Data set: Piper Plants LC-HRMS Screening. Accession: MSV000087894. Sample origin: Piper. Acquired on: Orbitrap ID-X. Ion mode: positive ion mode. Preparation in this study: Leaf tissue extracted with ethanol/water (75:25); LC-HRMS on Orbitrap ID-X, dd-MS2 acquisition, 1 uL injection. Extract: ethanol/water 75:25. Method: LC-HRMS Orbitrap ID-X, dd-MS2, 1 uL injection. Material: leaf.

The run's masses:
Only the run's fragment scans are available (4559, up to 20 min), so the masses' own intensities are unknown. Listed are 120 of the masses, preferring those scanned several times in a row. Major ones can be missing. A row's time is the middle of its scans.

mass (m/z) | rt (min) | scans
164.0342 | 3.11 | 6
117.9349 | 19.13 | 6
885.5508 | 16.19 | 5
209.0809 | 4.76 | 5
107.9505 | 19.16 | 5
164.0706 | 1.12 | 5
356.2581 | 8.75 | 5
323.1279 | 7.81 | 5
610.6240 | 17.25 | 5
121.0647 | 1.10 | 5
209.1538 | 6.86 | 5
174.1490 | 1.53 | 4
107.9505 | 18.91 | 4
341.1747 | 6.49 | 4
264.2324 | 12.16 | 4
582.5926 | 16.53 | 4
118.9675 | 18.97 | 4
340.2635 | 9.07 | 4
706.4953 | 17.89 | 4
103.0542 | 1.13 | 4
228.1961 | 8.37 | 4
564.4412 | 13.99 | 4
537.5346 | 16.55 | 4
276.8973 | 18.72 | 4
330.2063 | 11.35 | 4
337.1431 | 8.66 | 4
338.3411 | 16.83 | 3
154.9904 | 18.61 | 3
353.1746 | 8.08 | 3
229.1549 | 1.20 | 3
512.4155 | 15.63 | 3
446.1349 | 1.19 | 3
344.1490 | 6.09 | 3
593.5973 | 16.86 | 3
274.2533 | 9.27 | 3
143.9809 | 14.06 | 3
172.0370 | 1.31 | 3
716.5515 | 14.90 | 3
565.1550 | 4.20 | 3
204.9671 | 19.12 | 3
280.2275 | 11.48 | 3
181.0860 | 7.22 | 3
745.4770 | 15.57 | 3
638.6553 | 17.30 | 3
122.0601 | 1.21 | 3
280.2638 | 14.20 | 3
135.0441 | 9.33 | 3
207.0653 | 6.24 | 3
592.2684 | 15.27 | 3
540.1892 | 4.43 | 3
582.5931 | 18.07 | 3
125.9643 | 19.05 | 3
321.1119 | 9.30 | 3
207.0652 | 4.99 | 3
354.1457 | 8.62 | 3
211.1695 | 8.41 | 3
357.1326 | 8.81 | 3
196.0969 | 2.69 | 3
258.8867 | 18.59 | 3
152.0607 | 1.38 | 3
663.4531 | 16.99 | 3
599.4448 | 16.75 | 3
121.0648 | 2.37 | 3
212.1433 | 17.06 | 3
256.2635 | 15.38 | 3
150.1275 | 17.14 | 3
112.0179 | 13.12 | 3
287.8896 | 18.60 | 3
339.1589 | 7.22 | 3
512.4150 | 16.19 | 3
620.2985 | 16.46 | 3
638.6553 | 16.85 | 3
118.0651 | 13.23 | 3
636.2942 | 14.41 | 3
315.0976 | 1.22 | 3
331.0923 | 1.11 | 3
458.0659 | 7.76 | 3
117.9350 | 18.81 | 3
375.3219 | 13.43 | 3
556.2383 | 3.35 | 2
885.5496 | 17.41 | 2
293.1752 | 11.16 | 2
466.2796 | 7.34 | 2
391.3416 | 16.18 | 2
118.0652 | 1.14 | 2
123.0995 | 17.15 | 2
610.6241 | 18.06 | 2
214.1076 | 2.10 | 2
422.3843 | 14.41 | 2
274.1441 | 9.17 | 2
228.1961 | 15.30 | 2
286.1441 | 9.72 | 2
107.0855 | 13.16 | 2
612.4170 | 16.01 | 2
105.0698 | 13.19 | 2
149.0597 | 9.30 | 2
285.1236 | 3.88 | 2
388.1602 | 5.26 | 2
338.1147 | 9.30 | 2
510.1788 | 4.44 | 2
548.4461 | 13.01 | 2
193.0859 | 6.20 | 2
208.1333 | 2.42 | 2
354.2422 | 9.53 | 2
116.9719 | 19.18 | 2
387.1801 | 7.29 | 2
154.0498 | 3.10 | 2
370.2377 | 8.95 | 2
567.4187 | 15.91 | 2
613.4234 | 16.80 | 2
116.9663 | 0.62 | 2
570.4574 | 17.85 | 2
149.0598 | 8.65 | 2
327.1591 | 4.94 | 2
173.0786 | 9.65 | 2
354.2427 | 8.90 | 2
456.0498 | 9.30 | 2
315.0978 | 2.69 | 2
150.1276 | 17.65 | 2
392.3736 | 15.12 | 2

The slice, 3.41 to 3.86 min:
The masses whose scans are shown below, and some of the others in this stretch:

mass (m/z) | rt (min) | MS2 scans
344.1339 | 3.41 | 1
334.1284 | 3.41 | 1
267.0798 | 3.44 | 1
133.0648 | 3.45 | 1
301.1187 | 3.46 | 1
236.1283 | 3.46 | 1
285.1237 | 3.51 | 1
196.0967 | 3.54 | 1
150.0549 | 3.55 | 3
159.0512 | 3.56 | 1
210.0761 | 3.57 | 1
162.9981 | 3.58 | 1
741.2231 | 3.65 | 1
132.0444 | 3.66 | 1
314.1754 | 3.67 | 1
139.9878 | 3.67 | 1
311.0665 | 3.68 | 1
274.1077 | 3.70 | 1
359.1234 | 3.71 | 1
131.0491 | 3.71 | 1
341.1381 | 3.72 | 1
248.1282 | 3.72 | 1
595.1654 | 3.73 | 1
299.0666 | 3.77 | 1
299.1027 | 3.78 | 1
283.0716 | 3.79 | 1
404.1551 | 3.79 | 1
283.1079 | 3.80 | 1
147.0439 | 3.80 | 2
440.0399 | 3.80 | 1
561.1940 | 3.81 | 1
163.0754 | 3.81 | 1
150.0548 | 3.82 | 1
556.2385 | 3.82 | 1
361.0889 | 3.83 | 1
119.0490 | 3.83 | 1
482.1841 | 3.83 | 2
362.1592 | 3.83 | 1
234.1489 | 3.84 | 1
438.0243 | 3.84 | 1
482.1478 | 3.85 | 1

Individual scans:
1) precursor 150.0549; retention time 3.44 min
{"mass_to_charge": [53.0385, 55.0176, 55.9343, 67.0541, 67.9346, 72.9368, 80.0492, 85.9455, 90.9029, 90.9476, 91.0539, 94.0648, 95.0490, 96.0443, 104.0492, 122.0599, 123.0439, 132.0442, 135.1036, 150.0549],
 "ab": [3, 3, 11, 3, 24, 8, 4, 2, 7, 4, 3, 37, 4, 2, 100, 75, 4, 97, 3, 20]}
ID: Composition C8H8NO2+; not identified further. Confidence 1.00.
Assigned peaks: m/z 80.0492 C5H6N+ (loss of C3H2O2) | m/z 94.0648 C6H8N+ (loss of C2O2) | m/z 104.0492 C7H6N+ (loss of CH2O2) | m/z 122.0599 C7H8NO+ (loss of CO) | m/z 132.0442 C8H6NO+ (loss of H2O) | m/z 150.0549 C8H8NO2+ precursor

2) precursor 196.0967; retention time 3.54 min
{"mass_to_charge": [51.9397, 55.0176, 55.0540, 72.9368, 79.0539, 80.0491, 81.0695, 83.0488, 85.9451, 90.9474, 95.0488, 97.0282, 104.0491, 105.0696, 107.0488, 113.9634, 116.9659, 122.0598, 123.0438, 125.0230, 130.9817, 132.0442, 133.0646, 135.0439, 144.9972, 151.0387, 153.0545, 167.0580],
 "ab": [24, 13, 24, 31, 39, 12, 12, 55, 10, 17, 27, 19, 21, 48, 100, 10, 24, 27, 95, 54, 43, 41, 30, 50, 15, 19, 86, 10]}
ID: Composition C10H14NO3+; not identified further. Confidence 1.00.
Assigned peaks: m/z 55.0176 C3H3O+ | m/z 55.0540 C4H7+ | m/z 79.0539 C6H7+ | m/z 80.0491 C5H6N+ | m/z 81.0695 C6H9+ | m/z 83.0488 C5H7O+ | m/z 95.0488 C6H7O+ | m/z 97.0282 C5H5O2+ (loss of C5H9NO) | m/z 104.0491 C7H6N+ (loss of C3H8O3) | m/z 105.0696 C8H9+ (loss of C2H5NO3) | m/z 107.0488 C7H7O+ (loss of C3H7NO2) | m/z 122.0598 C7H8NO+ (loss of C3H6O2) | m/z 123.0438 C7H7O2+ (loss of C3H7NO) | m/z 125.0230 C6H5O3+ (loss of C4H9N) | m/z 132.0442 C8H6NO+ | m/z 133.0646 C9H9O+ (loss of CH5NO2) | m/z 135.0439 C8H7O2+ (loss of C2H7NO) | m/z 151.0387 C8H7O3+ (loss of C2H7N) | m/z 153.0545 C8H9O3+ (loss of C2H5N)

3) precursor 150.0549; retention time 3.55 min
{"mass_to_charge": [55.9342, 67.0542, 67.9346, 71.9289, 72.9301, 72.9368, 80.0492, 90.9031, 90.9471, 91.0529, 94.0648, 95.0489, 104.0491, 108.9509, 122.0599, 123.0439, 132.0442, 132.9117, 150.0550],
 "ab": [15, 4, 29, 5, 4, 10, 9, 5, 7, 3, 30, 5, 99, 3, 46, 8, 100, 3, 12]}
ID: Composition C8H8NO2+; not identified further. Confidence 1.00.
Assigned peaks: m/z 67.0542 C5H7+ (loss of C3HNO2) | m/z 80.0492 C5H6N+ (loss of C3H2O2) | m/z 94.0648 C6H8N+ (loss of C2O2) | m/z 95.0489 C6H7O+ (loss of C2HNO) | m/z 104.0491 C7H6N+ (loss of CH2O2) | m/z 122.0599 C7H8NO+ (loss of CO) | m/z 123.0439 C7H7O2+ (loss of HCN) | m/z 132.0442 C8H6NO+ (loss of H2O) | m/z 150.0550 C8H8NO2+ precursor

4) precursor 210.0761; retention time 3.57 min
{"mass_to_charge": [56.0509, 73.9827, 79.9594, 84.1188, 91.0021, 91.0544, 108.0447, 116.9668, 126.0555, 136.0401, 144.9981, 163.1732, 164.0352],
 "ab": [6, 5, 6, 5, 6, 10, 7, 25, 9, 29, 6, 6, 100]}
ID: Tentative composition C10H12NO4+.

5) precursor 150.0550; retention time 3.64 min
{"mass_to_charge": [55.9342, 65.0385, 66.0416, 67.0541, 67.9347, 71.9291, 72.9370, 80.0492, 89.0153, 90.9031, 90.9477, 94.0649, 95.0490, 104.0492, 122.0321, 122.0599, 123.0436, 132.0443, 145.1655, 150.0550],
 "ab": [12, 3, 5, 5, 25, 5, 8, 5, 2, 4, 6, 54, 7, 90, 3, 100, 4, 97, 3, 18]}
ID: Composition C8H8NO2+; not identified further. Confidence 1.00.
Assigned peaks: m/z 67.0541 C5H7+ (loss of C3HNO2) | m/z 80.0492 C5H6N+ (loss of C3H2O2) | m/z 94.0649 C6H8N+ (loss of C2O2) | m/z 95.0490 C6H7O+ (loss of C2HNO) | m/z 104.0492 C7H6N+ (loss of CH2O2) | m/z 122.0599 C7H8NO+ (loss of CO) | m/z 132.0443 C8H6NO+ (loss of H2O) | m/z 150.0550 C8H8NO2+ precursor

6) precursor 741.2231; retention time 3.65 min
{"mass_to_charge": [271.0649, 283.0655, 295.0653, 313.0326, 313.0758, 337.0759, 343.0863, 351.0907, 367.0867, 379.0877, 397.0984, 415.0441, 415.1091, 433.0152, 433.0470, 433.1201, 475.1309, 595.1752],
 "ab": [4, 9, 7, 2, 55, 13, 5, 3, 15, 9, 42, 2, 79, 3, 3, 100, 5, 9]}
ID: Composition C33H41O19+; not identified further. Confidence 0.98. Likely class: Flavonoids.
Assigned peaks: m/z 271.0649 C8H15O10+ | m/z 283.0655 C9H15O10+ | m/z 295.0653 C10H15O10+ | m/z 313.0758 C10H17O11+ | m/z 337.0759 C12H17O11+ | m/z 343.0863 C11H19O12+ | m/z 367.0867 C13H19O12+ | m/z 379.0877 C14H19O12+ | m/z 397.0984 C14H21O13+ | m/z 415.1091 C14H23O14+

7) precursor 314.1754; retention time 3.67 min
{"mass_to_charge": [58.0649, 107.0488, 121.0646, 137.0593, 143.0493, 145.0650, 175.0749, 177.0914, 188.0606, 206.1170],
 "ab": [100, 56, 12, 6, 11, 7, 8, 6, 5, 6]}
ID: Composition C19H24NO3+; not identified further. Confidence 1.00. Likely class: Isoquinolines and derivatives.
Assigned peaks: m/z 58.0649 C3H8N+ | m/z 107.0488 C7H7O+ | m/z 121.0646 C8H9O+ | m/z 137.0593 C8H9O2+ | m/z 143.0493 C10H7O+ | m/z 145.0650 C10H9O+ | m/z 175.0749 C11H11O2+ | m/z 177.0914 C11H13O2+ | m/z 206.1170 C12H16NO2+
Possible structures for C19H24NO3 [M]+ (probability): Lotusine, COc1cc2c(cc1O)CC[N+](C)(C)C2Cc1ccc(O)cc1 (6%) | Oblongine, COc1ccc2c(c1O)C(Cc1ccc(O)cc1)[N+](C)(C)CC2 (6%) | other (88%)

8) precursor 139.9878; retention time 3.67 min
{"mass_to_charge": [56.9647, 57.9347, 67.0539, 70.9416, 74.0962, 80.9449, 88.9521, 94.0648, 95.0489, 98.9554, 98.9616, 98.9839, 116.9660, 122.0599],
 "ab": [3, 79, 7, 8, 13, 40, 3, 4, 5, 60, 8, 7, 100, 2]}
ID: Reads as inorganic or metal-containing ion. Confidence 0.80.

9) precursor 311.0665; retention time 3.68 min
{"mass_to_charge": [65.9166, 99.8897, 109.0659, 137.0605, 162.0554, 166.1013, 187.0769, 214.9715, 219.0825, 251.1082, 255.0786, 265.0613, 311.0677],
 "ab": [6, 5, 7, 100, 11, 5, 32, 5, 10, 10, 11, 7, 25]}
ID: Tentative composition C16H11N2O5+. A better scan would help confirm this.

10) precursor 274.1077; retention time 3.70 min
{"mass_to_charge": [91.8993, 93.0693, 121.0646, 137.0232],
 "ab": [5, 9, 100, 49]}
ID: Composition C15H16NO4+; not identified further. Confidence 1.00.
Assigned peaks: m/z 93.0693 C7H9+ | m/z 121.0646 C8H9O+ | m/z 137.0232 C7H5O3+

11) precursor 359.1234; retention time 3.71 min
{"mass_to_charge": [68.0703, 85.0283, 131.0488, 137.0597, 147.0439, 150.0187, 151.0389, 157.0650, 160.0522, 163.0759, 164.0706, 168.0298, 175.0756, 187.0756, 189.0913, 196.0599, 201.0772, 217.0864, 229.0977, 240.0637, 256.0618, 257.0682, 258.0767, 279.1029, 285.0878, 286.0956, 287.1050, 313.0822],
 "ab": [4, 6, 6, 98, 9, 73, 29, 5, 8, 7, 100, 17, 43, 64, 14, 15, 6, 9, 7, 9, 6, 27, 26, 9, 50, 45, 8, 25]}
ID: Reads as calcium adduct ion (CaC12H23N4O6+). Confidence 0.56.

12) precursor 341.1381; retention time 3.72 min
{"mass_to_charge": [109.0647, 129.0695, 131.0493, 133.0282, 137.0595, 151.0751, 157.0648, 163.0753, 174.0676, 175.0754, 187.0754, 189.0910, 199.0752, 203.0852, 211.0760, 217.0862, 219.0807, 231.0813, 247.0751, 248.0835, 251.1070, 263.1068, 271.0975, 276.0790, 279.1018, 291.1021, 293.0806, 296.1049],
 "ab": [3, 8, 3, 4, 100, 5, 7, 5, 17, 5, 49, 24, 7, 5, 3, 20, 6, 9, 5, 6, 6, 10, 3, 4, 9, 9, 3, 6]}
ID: Composition C20H21O5+; not identified further. Confidence 1.00.
Assigned peaks: m/z 129.0695 C10H9+ | m/z 137.0595 C8H9O2+ | m/z 151.0751 C9H11O2+ | m/z 157.0648 C11H9O+ | m/z 163.0753 C10H11O2+ | m/z 174.0676 C11H10O2+• | m/z 175.0754 C11H11O2+ | m/z 187.0754 C12H11O2+ | m/z 189.0910 C12H13O2+ | m/z 199.0752 C13H11O2+ | m/z 203.0852 C16H11+ | m/z 217.0862 C13H13O3+ | m/z 219.0807 C16H11O+ | m/z 247.0751 C17H11O2+ | m/z 251.1070 C17H15O2+ (loss of C3H6O3) | m/z 263.1068 C18H15O2+ (loss of C2H6O3) | m/z 279.1018 C18H15O3+ (loss of C2H6O2) | m/z 291.1021 C19H15O3+

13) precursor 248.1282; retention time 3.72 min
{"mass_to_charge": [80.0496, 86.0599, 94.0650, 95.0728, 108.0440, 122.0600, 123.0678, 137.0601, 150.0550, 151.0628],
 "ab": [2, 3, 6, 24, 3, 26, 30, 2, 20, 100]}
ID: Likely formula C14H17NO3 ([M+H]+, ion C14H18NO3+). Confidence 0.86.
Assigned peaks: m/z 94.0650 C6H8N+ | m/z 122.0600 C7H8NO+ | m/z 123.0678 C7H9NO+• | m/z 150.0550 C8H8NO2+ (loss of C6H10O) | m/z 151.0628 C8H9NO2+•
Possible structures for C14H17NO3 [M+H]+ (probability): Cc1ncc2c(c1O)C(C1CCCCC1=O)OC2 (28%) | C#CCOc1c(C)ncc2c1COC(C)(C)OC2 (5%) | other (67%)

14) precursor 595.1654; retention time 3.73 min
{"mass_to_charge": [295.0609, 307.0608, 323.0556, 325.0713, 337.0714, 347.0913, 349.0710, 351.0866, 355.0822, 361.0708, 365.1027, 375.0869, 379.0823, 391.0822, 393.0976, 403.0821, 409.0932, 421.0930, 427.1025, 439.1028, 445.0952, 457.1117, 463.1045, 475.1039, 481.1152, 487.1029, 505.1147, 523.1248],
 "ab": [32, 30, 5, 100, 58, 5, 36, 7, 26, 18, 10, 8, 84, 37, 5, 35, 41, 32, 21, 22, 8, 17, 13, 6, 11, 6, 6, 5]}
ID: Level 2: Vicenin 2 | C27H30O15 | [M+H]+ | OCC1OC(c2c(O)c(C3OC(CO)C(O)C(O)C3O)c3oc(-c4ccc(O)cc4)cc(=O)c3c2O)C(O)C(O)C1O Isomers are not excluded. Class: Flavonoids.
Assigned peaks: m/z 307.0608 C18H11O5+ | m/z 323.0556 C18H11O6+ | m/z 325.0713 C18H13O6+ | m/z 337.0714 C19H13O6+ | m/z 351.0866 C20H15O6+ | m/z 365.1027 C21H17O6+ | m/z 427.1025 C22H19O9+ | m/z 445.0952 C18H21O13+ | m/z 457.1117 C23H21O10+

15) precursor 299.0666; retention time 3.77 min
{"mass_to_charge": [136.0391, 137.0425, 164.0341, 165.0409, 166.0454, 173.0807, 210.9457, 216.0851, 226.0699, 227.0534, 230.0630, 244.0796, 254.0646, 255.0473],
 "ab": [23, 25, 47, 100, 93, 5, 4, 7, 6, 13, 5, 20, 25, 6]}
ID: Tentative composition C15H11N2O5+. A better scan would help confirm this. Some main peaks are unassigned, so the spectrum may be mixed.

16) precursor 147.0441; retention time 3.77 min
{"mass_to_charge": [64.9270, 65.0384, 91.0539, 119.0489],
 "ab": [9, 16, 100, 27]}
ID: Composition C9H7O2+; not identified further. Confidence 1.00.
Assigned peaks: m/z 65.0384 C5H5+ (loss of C4H2O2) | m/z 91.0539 C7H7+ (loss of C2O2) | m/z 119.0489 C8H7O+ (loss of CO)

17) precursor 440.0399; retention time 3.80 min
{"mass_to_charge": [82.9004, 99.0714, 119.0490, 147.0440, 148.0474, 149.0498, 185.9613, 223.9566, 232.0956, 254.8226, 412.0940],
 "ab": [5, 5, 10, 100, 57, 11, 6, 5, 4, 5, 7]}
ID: Candidate ion formulas, none certain: C16H14N3O10S+, score 0.36. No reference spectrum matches.

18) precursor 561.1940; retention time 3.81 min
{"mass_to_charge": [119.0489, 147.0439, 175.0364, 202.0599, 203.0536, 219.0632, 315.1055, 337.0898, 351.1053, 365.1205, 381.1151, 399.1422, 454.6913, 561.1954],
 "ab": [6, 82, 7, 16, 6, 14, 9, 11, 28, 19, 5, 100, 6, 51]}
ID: [M+Na]+ of C26H34O12; a weak lead is COc1cc(C(O)C(CO)Oc2ccc(C=CCOC3OC(CO)C(O)C(O)C3O)cc2OC)ccc1O or something close to it. Confidence 0.51.
Assigned peaks: m/z 119.0489 C8H7O+ | m/z 147.0439 C9H7O2+ | m/z 175.0364 C8H8NaO3+ | m/z 202.0599 C10H11NaO3+• | m/z 219.0632 C10H12NaO4+ | m/z 315.1055 C12H20NaO8+ | m/z 337.0898 C14H18NaO8+ | m/z 351.1053 C15H20NaO8+ | m/z 365.1205 C16H22NaO8+ | m/z 381.1151 C16H22NaO9+ | m/z 561.1954 C26H34NaO12+ precursor

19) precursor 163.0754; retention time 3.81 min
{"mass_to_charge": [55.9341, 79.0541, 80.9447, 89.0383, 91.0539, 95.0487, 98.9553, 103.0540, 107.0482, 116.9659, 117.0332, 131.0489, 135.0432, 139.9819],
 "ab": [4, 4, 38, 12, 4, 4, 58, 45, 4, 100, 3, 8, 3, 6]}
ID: Composition C10H11O2+; not identified further. Some main peaks are unassigned, so the spectrum may be mixed.

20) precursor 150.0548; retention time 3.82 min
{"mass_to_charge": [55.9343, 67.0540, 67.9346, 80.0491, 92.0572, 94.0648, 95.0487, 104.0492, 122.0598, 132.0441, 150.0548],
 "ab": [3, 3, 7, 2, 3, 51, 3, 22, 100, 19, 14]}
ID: Likely formula C8H7NO2 ([M+H]+, ion C8H8NO2+). Confidence 0.93.
Assigned peaks: m/z 94.0648 C6H8N+ (loss of C2O2) | m/z 104.0492 C7H6N+ (loss of CH2O2) | m/z 122.0598 C7H8NO+ (loss of CO) | m/z 132.0441 C8H6NO+ (loss of H2O) | m/z 150.0548 C8H8NO2+ precursor
Possible structures for C8H7NO2 [M+H]+ (probability): 5,6-Dihydroxyindole, Oc1cc2cc[nH]c2cc1O (30%) | 3H-indole-2,3-diol, OC1=Nc2ccccc2C1O (4%) | other (66%)

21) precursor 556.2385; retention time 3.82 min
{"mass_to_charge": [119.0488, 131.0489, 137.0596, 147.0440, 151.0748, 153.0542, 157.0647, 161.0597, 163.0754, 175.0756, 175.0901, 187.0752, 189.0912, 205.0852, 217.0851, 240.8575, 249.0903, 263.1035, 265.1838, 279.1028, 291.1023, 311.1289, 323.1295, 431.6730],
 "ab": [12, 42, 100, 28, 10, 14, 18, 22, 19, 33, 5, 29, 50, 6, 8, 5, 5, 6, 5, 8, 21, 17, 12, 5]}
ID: Comes out with scan 18, and together they fit one molecule, C26H34O12, as [M+Na]+ there and [M+NH4]+ here. From this scan alone: Level 3: C26H34O12 | [M+NH4]+ | COc1cc(C(O)C2COC(c3ccc(OC4OC(CO)C(O)C(O)C4O)c(OC)c3)C2CO)ccc1O or isomer Alternative with the same formula: Olivil 4'-O-glucoside (COc1cc(C2OCC(O)(Cc3ccc(OC4OC(CO)C(O)C(O)C4O)c(OC)c3)C2CO)ccc1O). Belongs to Lignans, neolignans and related compounds / Lignan glycosides.
Assigned peaks: m/z 131.0489 C9H7O+ | m/z 137.0596 C8H9O2+ | m/z 153.0542 C8H9O3+ | m/z 157.0647 C11H9O+ | m/z 161.0597 C10H9O2+ | m/z 163.0754 C10H11O2+ | m/z 175.0756 C11H11O2+ | m/z 187.0752 C12H11O2+ | m/z 189.0912 C12H13O2+ | m/z 205.0852 C12H13O3+ | m/z 217.0851 C13H13O3+

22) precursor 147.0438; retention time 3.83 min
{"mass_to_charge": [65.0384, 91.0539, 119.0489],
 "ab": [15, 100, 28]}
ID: Composition C9H7O2+; not identified further. Confidence 1.00.
Assigned peaks: m/z 65.0384 C5H5+ (loss of C4H2O2) | m/z 91.0539 C7H7+ (loss of C2O2) | m/z 119.0489 C8H7O+ (loss of CO)

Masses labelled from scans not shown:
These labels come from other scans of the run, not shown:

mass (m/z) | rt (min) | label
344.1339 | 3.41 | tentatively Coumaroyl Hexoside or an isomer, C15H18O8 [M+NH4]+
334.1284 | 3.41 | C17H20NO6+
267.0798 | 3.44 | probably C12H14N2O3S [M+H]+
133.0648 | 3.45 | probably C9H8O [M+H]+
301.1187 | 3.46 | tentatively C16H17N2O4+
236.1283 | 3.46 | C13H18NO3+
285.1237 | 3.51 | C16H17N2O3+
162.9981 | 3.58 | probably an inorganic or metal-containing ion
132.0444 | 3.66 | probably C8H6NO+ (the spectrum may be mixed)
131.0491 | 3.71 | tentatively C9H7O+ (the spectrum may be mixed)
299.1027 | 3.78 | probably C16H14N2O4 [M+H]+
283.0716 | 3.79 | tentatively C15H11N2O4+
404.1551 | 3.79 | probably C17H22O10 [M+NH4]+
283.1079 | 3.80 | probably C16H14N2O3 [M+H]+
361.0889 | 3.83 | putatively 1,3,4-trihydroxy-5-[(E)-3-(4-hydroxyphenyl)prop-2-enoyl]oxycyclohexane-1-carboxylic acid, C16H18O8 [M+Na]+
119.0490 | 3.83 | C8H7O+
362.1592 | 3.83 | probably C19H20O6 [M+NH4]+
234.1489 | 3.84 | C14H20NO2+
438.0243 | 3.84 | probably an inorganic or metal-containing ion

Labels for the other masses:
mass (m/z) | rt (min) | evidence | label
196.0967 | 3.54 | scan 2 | C10H14NO3+
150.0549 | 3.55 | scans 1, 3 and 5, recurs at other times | C8H8NO2+ (perhaps background, or a peak's tail)
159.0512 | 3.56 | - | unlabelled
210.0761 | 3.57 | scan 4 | tentatively C10H12NO4+
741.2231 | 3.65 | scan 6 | C33H41O19+
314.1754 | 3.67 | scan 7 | C19H24NO3+
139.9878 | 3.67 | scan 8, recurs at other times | probably an inorganic or metal-containing ion (perhaps background, or a peak's tail)
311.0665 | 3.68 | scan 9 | tentatively C16H11N2O5+
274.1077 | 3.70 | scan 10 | C15H16NO4+
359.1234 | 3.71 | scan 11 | probably a calcium adduct ion
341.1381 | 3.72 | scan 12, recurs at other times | C20H21O5+ (perhaps background, or a peak's tail)
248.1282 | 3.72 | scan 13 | probably C14H17NO3 [M+H]+
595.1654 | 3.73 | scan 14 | putatively Vicenin 2, C27H30O15 [M+H]+
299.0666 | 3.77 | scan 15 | tentatively C15H11N2O5+ (the spectrum may be mixed)
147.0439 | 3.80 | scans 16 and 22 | C9H7O2+
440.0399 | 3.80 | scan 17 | unlabelled
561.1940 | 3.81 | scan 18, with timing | tentatively COc1cc(C(O)C(CO)Oc2ccc(C=CCOC3OC(CO)C(O)C(O)C3O)cc2OC)ccc1O or an isomer, C26H34O12 [M+Na]+, though it may just be [M+Na]+ of the molecule that gives 556.2385 (C26H34O12)
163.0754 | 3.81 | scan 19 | probably C10H11O2+ (the spectrum may be mixed)
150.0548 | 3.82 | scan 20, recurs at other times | probably C8H7NO2 [M+H]+ (perhaps background, or a peak's tail)
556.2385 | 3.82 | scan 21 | tentatively COc1cc(C(O)C2COC(c3ccc(OC4OC(CO)C(O)C(O)C4O)c(OC)c3)C2CO)ccc1O or an isomer, C26H34O12 [M+NH4]+
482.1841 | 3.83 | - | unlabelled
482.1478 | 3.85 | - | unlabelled